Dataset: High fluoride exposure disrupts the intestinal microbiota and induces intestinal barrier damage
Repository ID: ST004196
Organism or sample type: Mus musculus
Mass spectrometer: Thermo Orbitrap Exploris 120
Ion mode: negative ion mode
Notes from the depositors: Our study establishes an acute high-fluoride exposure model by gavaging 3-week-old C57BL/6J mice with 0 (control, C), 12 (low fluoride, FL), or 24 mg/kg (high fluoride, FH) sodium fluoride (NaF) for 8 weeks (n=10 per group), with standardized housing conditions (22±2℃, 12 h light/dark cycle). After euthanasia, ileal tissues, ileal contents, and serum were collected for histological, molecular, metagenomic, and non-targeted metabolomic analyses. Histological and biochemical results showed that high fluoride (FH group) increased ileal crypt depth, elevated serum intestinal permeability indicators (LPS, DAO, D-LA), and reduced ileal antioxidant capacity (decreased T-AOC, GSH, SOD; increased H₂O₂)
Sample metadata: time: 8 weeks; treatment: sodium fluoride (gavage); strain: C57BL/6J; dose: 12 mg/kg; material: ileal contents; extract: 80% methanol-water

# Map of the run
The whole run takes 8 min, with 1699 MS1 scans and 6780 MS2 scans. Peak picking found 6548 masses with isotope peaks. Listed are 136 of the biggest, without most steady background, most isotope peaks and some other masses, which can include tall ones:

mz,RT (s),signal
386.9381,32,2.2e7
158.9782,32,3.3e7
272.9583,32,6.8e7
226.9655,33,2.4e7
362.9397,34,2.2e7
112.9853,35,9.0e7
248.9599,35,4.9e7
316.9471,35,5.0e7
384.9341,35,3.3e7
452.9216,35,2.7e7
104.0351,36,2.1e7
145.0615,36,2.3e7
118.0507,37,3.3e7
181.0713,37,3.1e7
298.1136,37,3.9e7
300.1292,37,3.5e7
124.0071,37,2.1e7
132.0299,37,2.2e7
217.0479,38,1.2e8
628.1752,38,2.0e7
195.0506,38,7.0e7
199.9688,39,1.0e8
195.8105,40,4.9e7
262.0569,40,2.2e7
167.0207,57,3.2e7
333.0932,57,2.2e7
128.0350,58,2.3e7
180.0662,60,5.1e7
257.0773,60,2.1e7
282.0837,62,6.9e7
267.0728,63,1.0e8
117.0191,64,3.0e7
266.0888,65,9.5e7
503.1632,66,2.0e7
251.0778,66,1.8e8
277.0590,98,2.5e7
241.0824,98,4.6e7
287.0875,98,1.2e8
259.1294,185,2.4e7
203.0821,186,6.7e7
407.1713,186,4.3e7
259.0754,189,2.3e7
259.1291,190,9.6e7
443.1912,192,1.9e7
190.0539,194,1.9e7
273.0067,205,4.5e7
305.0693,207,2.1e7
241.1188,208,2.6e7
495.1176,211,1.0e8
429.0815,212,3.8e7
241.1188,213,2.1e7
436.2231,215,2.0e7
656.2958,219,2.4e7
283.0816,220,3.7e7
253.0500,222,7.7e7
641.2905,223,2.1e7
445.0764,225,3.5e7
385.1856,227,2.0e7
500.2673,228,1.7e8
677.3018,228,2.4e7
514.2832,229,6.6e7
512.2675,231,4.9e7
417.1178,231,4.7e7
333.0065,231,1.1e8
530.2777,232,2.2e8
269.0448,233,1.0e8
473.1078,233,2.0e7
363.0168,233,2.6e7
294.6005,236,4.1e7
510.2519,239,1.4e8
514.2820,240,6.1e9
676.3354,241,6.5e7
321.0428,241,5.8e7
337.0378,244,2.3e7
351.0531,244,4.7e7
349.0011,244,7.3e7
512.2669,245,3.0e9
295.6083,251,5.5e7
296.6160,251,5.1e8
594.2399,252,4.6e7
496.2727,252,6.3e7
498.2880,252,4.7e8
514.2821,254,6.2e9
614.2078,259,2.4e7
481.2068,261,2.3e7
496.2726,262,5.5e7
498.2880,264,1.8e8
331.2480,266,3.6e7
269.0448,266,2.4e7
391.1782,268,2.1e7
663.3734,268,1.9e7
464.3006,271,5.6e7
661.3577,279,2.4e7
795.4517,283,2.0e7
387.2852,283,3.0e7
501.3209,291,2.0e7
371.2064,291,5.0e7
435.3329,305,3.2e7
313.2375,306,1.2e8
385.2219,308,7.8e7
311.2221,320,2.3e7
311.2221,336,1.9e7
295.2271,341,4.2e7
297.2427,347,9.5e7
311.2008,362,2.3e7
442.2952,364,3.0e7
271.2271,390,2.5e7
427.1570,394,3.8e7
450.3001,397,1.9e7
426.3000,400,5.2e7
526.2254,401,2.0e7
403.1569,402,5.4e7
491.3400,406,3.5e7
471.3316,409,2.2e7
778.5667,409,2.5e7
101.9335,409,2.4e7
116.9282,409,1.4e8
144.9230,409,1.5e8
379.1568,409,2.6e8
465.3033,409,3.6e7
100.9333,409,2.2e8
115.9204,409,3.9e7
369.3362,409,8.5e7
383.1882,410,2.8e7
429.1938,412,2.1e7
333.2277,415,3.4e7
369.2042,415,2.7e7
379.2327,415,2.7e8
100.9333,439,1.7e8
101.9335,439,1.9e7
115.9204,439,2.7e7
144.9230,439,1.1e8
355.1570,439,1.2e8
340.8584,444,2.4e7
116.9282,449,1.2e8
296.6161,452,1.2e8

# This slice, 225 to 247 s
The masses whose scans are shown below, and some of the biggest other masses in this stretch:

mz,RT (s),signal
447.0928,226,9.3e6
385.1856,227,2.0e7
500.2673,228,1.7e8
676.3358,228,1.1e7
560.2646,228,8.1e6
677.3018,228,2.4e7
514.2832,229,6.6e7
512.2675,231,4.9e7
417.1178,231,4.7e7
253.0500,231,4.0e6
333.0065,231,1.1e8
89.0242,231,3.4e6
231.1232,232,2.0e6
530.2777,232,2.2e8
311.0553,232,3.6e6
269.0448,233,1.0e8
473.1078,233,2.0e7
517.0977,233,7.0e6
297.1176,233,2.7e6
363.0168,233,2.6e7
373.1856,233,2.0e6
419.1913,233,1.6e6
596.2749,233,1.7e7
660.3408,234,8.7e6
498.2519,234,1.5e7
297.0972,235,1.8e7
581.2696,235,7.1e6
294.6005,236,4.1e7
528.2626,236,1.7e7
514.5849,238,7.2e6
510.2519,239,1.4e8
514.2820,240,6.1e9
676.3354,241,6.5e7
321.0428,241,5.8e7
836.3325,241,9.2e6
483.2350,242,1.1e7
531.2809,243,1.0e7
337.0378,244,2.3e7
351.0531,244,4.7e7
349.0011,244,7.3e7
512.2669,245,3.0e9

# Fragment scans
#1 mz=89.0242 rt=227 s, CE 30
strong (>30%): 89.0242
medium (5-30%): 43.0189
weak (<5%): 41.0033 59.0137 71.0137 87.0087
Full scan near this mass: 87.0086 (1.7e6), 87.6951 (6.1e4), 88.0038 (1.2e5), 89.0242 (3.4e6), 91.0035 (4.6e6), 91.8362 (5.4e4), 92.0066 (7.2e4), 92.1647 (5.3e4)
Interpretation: Composition C3H5O3-; not identified further. (p = 1.00).
Peaks:
- 89.0242 = precursor
- 71.0137 = C3H3O2-
- 59.0137 = C2H3O2-
- 43.0189 = C2H3O-
- 41.0033 = C2HO-

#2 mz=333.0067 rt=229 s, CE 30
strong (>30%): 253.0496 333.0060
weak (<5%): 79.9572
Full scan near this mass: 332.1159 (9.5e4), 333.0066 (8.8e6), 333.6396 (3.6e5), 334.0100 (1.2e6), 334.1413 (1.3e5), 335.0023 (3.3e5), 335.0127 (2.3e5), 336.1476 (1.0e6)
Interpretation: C15H9O7S-; most likely C15H10O7S as [M-H]-. No structure assigned. (p = 0.99).
Peaks:
- 333.0060 = precursor
- 253.0496 = C15H9O4-
Ranked candidates for C15H10O7S [M-H]-:
- Daidzein 4'-sulfate, O=c1c(-c2ccc(OS(=O)(=O)O)cc2)coc2cc(O)ccc12: 10%
- [3-(4-hydroxyphenyl)-4-oxochromen-7-yl] hydrogen sulfate, O=c1c(-c2ccc(O)cc2)coc2cc(OS(=O)(=O)O)ccc12: 3%
- something else: 87%

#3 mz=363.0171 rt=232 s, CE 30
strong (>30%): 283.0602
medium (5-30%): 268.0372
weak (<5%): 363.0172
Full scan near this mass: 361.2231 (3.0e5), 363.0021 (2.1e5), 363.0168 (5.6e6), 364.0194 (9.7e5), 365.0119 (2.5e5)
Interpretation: C16H11O8S-; most likely C16H12O8S as [M-H]-. No structure assigned. (p = 0.96).
Peaks:
- 363.0172 = precursor
- 283.0602 = C16H11O5-

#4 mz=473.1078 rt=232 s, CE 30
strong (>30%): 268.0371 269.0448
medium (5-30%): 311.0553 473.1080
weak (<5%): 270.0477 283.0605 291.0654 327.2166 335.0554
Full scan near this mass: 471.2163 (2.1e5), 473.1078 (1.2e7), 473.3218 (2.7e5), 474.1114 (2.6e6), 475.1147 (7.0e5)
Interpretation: Composition C23H21O11-; not identified further. (p = 1.00).
Peaks:
- 473.1080 = precursor
- 311.0553 = C17H11O6-
- 291.0654 = C18H11O4-
- 269.0448 = C15H9O5-
- 268.0371 = C15H8O5-•

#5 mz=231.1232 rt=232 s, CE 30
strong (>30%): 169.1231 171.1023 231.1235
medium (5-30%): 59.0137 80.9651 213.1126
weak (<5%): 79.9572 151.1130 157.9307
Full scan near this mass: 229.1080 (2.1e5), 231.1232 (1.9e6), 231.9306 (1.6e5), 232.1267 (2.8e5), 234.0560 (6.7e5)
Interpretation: Composition C11H19O5-; not identified further. (p = 1.00). Class: Hydroxy acids and derivatives.
Peaks:
- 231.1235 = precursor
- 213.1126 = C11H17O4-
- 171.1023 = C9H15O3-
- 169.1231 = C10H17O2-
- 151.1130 = C10H15O-
- 59.0137 = C2H3O2-

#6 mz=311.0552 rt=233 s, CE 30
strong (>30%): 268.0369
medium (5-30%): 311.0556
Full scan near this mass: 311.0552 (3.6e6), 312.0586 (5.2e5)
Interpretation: Appears at about the same time as scan 4, whose fragments include this mass, so it may be a piece broken off in the ion source. Going by this scan only: C17H11O6-; most likely C17H12O6 as [M-H]-. No structure assigned. (p = 1.00).
Peaks:
- 311.0556 = precursor
- 268.0369 = C15H8O5-•

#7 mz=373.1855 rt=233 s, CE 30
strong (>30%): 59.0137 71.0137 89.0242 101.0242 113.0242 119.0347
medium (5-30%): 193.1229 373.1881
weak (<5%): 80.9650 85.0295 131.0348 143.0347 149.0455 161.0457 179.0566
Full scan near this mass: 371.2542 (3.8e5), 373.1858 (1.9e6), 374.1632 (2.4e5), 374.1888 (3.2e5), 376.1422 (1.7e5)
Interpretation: Putatively 2-[2-[(Z)-pent-2-enyl]-3-[3,4,5-trihydroxy-6-(hydroxymethyl)oxan-2-yl]oxycyclopentyl]acetic acid (C18H30O8, [M-H]-): CCC=CCC1C(CC(=O)O)CCC1OC1OC(CO)C(O)C(O)C1O A positional isomer or stereoisomer could give the same spectrum. Class: Lipids and lipid-like molecules > Fatty Acyls.
Peaks:
- 373.1881 = precursor
- 193.1229 = C12H17O2-
- 119.0347 = C4H7O4-
- 113.0242 = C5H5O3-
- 101.0242 = C4H5O3-
- 89.0242 = C3H5O3-
- 71.0137 = C3H3O2-
- 59.0137 = C2H3O2-

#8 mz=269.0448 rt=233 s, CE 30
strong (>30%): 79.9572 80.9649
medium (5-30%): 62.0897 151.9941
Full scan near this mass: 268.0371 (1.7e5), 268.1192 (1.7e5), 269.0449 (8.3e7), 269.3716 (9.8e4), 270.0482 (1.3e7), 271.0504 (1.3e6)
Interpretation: Composition C15H9O5-; not identified further. May be an in-source fragment. Much of the strong signal is not assigned to this ion.

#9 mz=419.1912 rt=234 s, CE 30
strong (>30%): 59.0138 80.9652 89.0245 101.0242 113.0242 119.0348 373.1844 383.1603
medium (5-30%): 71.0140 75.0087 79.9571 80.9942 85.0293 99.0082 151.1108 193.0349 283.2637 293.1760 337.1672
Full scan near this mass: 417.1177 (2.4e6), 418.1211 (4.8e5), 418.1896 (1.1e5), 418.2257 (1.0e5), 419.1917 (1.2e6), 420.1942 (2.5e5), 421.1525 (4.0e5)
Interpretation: Appears at about the same time as scan 7, and the two masses fit one molecule, C18H30O8, as [M-H]- there and [M+HCOO]- here. The ion is then C19H31O10-.
Peaks:
- 293.1760 = C17H25O4-
- 193.0349 = C6H9O7-
- 119.0348 = C4H7O4-
- 113.0242 = C5H5O3-
- 101.0242 = C4H5O3-
- 99.0082 = C4H3O3-
- 89.0245 = C3H5O3-
- 85.0293 = C4H5O2-
- 75.0087 = C2H3O3-
- 71.0140 = C3H3O2-
- 59.0138 = C2H3O2-

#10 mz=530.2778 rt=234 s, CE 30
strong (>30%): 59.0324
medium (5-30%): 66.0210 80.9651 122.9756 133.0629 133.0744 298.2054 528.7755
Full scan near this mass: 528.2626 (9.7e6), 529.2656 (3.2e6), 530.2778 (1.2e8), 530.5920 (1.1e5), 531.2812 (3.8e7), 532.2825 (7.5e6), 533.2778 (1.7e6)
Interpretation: Ion formula probably C26H44NO8S-. This scan alone may not settle the call. Much of the strong signal is not assigned to this ion.

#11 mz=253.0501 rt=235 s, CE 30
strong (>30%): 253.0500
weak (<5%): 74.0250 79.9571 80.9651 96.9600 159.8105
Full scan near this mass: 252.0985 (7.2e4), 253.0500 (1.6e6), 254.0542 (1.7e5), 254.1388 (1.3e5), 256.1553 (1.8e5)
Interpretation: Comes out with scan 2, which has this ion among its fragments, so it may be a piece formed before the scan. Without that clue: Ion formula probably C15H9O4-. This scan alone may not settle the call.

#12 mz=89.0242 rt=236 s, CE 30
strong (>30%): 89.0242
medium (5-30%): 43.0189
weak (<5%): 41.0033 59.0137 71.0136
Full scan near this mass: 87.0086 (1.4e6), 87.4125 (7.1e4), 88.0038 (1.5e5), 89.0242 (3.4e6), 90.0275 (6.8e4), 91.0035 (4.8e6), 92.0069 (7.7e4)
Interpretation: Composition C3H5O3-; not identified further. (p = 1.00).
Peaks:
- 89.0242 = precursor
- 71.0136 = C3H3O2-
- 59.0137 = C2H3O2-
- 43.0189 = C2H3O-
- 41.0033 = C2HO-

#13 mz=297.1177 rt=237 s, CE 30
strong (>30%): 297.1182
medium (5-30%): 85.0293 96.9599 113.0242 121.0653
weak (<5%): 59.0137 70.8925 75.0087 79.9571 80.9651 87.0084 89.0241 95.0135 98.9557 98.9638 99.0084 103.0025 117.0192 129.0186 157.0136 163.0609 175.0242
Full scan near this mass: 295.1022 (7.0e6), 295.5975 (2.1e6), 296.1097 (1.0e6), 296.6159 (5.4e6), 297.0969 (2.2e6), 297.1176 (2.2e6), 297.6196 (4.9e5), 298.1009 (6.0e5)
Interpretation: By mass alone: 121.0653 C8H9O-, 117.0192 C4H5O4-, 113.0242 C5H5O3-, 99.0084 C4H3O3-, 95.0135 C5H3O2-, 85.0293 C4H5O2-, 75.0087 C2H3O3-, 59.0137 C2H3O2-. No confident formula. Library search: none. The spectrum may be mixed.

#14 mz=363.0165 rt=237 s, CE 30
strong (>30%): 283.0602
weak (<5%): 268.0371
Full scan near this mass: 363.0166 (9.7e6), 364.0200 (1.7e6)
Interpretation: C16H11O8S-; most likely C16H12O8S as [M-H]-. No structure assigned. (p = 0.96).
Peaks:
- 283.0602 = C16H11O5-

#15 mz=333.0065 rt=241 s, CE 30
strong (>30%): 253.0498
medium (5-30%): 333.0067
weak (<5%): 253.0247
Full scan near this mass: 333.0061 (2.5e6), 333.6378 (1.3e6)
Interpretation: C15H9O7S-; most likely C15H10O7S as [M-H]-. No structure assigned. (p = 0.99).
Peaks:
- 333.0067 = precursor
- 253.0498 = C15H9O4-
Ranked candidates for C15H10O7S [M-H]-:
- Daidzein 4'-sulfate, O=c1c(-c2ccc(OS(=O)(=O)O)cc2)coc2cc(O)ccc12: 10%
- [3-(4-hydroxyphenyl)-4-oxochromen-7-yl] hydrogen sulfate, O=c1c(-c2ccc(O)cc2)coc2cc(OS(=O)(=O)O)ccc12: 3%
- something else: 87%

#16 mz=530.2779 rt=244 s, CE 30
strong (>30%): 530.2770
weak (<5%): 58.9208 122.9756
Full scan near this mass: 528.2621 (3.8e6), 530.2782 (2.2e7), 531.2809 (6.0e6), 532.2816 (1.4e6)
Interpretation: Ion formula probably C26H44NO8S-.

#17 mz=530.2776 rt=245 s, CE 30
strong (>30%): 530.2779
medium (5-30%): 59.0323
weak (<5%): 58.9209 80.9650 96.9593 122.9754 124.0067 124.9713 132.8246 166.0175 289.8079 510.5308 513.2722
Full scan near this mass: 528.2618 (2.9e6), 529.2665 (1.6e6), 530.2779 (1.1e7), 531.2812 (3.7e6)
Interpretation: Ion formula probably C26H44NO8S-. This scan alone may not settle the call.

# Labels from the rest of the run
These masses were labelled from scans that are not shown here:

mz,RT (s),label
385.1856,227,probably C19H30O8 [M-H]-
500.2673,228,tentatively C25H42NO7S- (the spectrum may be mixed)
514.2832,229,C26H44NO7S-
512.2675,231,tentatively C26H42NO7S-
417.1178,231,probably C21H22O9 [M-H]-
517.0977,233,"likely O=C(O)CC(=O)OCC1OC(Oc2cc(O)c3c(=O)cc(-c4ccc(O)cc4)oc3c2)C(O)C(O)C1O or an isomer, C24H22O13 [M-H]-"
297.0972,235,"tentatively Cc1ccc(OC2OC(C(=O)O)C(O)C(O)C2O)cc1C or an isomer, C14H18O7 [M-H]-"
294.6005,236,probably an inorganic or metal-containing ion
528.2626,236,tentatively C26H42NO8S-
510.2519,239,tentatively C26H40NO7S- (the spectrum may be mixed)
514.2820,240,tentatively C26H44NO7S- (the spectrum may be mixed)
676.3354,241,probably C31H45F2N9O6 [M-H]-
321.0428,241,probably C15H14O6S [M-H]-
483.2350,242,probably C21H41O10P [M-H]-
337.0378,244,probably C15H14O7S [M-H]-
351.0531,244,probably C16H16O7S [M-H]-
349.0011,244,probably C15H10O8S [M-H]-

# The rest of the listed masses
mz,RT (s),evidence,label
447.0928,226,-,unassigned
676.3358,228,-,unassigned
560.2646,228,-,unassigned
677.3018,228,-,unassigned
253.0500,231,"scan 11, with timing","C15H9O4-, probably an in-source fragment of the molecule that gives 333.0065 (C15H10O7S)"
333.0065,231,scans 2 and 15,probably C15H10O7S [M-H]-
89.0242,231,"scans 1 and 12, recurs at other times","C3H5O3- (perhaps background, or a peak's tail)"
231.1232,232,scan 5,C11H19O5-
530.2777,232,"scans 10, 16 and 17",tentatively C26H44NO8S- (the spectrum may be mixed)
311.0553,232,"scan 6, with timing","C17H11O6-, probably an in-source fragment of the molecule that gives 473.1078 (C23H21O11-)"
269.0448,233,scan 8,probably C15H9O5- (the spectrum may be mixed)
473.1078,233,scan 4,C23H21O11-
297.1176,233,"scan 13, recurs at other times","unassigned (perhaps background, or a peak's tail)"
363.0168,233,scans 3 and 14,probably C16H12O8S [M-H]-
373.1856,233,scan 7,"putatively 2-[2-[(Z)-pent-2-enyl]-3-[3,4,5-trihydroxy-6-(hydroxymethyl)oxan-2-yl]oxycyclopentyl]acetic acid or an isomer, C18H30O8 [M-H]-"
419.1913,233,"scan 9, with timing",probably [M+HCOO]- of the molecule that gives 373.1856 (C18H30O8)
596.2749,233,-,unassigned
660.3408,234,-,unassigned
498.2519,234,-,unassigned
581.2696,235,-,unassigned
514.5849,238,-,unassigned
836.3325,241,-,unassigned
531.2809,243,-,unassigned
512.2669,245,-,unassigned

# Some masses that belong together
- At 231 s, 2 masses probably come from one molecule, C15H10O7S: 333.0065 [M-H]- and 253.0500 fragment.
- At 233 s, 2 masses probably come from one molecule, putatively 2-[2-[(Z)-pent-2-enyl]-3-[3,4,5-trihydroxy-6-(hydroxymethyl)oxan-2-yl]oxycyclopentyl]acetic acid or an isomer (C18H30O8): 373.1856 [M-H]- and 419.1913 [M+HCOO]-.